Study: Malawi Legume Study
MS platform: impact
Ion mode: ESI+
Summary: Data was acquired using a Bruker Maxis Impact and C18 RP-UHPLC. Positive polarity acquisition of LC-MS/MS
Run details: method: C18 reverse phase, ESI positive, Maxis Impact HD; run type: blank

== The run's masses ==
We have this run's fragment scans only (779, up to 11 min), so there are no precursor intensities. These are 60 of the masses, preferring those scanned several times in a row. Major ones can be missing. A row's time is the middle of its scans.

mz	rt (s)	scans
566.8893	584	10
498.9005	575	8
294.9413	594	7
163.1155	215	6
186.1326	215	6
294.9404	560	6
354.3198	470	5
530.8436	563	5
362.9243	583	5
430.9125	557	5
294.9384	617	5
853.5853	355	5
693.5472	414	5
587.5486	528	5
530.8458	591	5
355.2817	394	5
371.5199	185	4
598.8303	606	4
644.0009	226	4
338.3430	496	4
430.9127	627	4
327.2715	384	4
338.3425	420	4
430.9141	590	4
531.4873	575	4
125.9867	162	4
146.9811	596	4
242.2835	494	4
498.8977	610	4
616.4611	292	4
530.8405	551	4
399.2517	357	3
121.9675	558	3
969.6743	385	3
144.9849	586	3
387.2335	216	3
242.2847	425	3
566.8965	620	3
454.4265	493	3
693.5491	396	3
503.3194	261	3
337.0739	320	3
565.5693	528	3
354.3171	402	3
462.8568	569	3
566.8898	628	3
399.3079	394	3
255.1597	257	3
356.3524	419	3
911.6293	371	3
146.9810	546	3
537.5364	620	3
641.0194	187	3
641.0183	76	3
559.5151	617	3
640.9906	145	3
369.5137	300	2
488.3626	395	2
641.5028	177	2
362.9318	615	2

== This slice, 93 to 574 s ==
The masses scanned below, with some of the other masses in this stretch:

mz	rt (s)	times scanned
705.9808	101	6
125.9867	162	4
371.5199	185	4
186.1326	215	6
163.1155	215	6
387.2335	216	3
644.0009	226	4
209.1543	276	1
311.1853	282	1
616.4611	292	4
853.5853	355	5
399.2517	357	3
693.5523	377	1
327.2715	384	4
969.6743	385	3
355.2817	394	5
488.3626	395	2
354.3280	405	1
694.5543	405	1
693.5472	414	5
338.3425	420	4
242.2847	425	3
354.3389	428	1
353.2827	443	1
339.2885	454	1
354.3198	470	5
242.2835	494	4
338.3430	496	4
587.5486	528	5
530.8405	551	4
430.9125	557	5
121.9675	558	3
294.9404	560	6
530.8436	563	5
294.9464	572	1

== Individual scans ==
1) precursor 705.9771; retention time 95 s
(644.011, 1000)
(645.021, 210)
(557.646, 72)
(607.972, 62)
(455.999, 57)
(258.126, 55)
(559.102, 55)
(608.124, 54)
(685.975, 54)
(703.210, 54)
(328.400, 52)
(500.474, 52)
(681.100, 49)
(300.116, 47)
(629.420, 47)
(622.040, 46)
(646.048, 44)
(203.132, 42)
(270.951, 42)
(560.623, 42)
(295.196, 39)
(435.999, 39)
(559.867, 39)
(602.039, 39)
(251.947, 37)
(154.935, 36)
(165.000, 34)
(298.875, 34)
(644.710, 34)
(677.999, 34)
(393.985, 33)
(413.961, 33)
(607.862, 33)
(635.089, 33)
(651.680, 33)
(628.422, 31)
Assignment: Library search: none. Ranked ion formulas (unconfirmed): C19H22FKNO20S2+ 1.00. The first would be C19H22FNO20S2 as [M+K]+. Under C19H22FKNO20S2+: fragments: 685.975 C19H21KNO20S2+, 622.040 C18H21FNO20S+.

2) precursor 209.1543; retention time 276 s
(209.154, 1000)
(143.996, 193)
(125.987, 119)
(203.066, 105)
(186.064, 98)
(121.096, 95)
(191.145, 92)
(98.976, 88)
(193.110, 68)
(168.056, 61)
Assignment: C13H21O2+; most likely C13H20O2 as [M+H]+. No structure assigned.

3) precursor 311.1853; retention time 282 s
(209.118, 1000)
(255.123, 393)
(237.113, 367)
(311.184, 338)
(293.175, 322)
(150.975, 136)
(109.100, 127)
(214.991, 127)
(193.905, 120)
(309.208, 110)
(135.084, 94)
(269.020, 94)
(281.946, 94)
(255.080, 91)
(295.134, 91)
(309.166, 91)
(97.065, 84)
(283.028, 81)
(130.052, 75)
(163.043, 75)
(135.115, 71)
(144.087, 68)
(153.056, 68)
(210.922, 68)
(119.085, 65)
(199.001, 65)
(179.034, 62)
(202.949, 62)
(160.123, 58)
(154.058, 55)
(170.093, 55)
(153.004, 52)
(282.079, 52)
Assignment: Tentative composition C17H27O5+.
Peaks: m/z 97.065 C6H9O+ | m/z 109.100 C8H13+ | m/z 119.085 C9H11+ | m/z 153.056 C8H9O3+ | m/z 209.118 C12H17O3+ | m/z 237.113 C13H17O4+ loss of C4H10O | m/z 255.123 C13H19O5+ loss of C4H8 | m/z 293.175 C17H25O4+ loss of H2O | m/z 311.184 C17H27O5+ precursor

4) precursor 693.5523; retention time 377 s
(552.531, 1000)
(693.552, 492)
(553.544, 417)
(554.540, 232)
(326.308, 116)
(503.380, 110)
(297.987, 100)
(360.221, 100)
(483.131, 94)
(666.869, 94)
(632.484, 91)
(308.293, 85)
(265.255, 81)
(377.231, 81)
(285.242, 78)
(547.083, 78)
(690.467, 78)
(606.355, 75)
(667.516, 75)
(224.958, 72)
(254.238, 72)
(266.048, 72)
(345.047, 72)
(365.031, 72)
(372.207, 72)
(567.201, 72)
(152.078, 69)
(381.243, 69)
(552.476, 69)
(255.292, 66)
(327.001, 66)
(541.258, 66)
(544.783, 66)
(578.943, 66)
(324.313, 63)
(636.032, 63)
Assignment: C37H78N2O7P+; most likely C37H77N2O7P as [M+H]+. No structure assigned. This scan alone may not settle the call.
Peaks: m/z 285.242 C17H33O3+ | m/z 308.293 C20H38NO+ | m/z 326.308 C20H40NO2+ | m/z 552.476 C30H67NO5P+ | m/z 552.531 C35H70NO3+ | m/z 693.552 C37H78N2O7P+ precursor

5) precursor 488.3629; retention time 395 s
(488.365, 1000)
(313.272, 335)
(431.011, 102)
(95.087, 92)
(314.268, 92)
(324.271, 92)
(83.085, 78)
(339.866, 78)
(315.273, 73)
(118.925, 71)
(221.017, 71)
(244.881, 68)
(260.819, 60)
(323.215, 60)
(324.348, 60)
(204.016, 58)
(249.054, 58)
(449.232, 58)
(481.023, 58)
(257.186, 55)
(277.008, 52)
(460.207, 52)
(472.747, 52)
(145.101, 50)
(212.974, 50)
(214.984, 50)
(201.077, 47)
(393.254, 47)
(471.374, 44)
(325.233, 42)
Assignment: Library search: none. Formula: undetermined.

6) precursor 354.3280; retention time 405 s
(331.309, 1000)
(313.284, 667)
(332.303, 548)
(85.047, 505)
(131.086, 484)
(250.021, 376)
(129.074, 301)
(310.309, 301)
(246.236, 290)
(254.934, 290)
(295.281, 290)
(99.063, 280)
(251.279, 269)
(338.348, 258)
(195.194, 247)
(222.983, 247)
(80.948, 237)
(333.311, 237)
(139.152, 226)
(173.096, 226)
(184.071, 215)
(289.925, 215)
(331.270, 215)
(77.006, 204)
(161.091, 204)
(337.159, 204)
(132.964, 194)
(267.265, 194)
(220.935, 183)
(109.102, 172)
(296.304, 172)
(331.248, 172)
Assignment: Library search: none. Formula: undetermined.

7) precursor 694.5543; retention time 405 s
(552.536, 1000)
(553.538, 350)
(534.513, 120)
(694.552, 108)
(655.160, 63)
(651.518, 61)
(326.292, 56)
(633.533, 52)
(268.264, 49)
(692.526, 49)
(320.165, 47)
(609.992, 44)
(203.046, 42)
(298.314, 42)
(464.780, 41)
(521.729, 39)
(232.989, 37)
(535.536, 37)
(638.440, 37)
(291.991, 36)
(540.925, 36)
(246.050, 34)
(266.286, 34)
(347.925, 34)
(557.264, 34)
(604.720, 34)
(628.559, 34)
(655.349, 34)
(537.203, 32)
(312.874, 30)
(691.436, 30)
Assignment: Tentatively the lipid PE-Cer 35:0;O3 (C37H77N2O7P, [M+H]+). The selected precursor is its M+1 isotope peak.

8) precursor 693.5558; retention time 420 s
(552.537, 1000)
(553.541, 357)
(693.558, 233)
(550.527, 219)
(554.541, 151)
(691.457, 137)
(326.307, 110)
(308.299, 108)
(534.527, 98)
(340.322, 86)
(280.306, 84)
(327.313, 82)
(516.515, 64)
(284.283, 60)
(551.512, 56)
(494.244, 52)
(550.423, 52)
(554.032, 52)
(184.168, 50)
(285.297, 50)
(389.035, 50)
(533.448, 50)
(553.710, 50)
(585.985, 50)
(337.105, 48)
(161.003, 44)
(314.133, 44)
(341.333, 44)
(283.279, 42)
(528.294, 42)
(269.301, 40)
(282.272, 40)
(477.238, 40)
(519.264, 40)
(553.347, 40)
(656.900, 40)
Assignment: C37H78N2O7P+; most likely C37H77N2O7P as [M+H]+. No structure assigned. Class: Organic phosphoric acids and derivatives. This scan alone may not settle the call.
Peaks: m/z 326.307 C20H40NO2+ | m/z 340.322 C21H42NO2+ | m/z 516.515 C35H66NO+ | m/z 534.527 C35H68NO2+ | m/z 550.423 C29H61NO6P+ | m/z 551.512 C34H67N2O3+ | m/z 552.537 C35H70NO3+ | m/z 693.558 C37H78N2O7P+ precursor

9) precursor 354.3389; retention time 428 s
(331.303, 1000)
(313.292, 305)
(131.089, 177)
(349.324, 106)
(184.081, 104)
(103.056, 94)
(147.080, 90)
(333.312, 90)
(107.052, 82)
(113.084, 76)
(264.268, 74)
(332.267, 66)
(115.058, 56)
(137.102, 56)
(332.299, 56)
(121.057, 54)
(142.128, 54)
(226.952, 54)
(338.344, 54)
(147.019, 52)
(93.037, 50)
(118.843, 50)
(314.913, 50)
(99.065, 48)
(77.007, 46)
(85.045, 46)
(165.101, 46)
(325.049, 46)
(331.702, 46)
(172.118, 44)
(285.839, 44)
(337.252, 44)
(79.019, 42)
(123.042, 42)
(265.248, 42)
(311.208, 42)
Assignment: Tentative composition C22H44NO2+. This scan alone may not settle the call. Much of the strong signal is not assigned to this ion.

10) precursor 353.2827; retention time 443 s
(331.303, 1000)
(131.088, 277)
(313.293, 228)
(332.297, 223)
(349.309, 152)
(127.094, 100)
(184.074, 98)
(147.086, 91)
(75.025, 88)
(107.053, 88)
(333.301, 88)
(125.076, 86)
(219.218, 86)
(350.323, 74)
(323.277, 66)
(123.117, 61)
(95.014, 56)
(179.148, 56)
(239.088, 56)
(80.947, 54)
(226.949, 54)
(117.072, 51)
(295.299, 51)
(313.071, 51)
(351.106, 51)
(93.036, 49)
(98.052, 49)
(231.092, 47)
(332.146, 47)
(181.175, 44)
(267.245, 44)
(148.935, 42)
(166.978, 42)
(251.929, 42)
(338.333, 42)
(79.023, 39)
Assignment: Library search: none. Formula: undetermined.

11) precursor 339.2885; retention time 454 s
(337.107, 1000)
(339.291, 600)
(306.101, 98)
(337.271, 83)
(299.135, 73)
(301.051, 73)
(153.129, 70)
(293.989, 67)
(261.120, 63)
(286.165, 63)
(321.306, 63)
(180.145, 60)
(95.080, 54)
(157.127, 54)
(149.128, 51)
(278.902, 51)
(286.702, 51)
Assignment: Tentative composition C21H39O3+. This scan alone may not settle the call.

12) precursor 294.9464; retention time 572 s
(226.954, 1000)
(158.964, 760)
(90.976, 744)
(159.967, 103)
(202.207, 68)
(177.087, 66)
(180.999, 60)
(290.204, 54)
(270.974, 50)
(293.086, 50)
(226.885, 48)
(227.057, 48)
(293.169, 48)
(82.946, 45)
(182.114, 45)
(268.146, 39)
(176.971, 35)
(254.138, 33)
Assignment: Likely inorganic or metal-containing ion.

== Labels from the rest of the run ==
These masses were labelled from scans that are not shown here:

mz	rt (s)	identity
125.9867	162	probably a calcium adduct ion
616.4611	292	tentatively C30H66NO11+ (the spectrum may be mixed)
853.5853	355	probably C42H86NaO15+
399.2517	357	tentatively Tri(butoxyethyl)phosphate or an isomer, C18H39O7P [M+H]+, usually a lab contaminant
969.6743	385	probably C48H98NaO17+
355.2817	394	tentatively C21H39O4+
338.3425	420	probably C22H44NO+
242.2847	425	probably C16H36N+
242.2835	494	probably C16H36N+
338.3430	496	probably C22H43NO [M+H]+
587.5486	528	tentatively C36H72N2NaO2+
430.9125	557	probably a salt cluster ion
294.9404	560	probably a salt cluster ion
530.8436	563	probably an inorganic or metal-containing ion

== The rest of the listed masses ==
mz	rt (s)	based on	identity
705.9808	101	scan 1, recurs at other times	unknown (perhaps background, or a peak's tail)
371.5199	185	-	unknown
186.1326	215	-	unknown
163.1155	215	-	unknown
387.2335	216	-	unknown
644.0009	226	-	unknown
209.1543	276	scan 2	probably C13H20O2 [M+H]+
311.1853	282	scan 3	tentatively C17H27O5+
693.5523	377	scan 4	probably C37H77N2O7P [M+H]+
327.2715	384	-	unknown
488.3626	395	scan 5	unknown
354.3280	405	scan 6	unknown
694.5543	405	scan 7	perhaps an isotope peak of C37H78N2O7P+
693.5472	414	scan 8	probably C37H77N2O7P [M+H]+
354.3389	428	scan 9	tentatively C22H44NO2+ (the spectrum may be mixed)
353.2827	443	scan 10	unknown
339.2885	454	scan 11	tentatively C21H39O3+
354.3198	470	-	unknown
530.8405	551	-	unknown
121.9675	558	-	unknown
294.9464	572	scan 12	probably an inorganic or metal-containing ion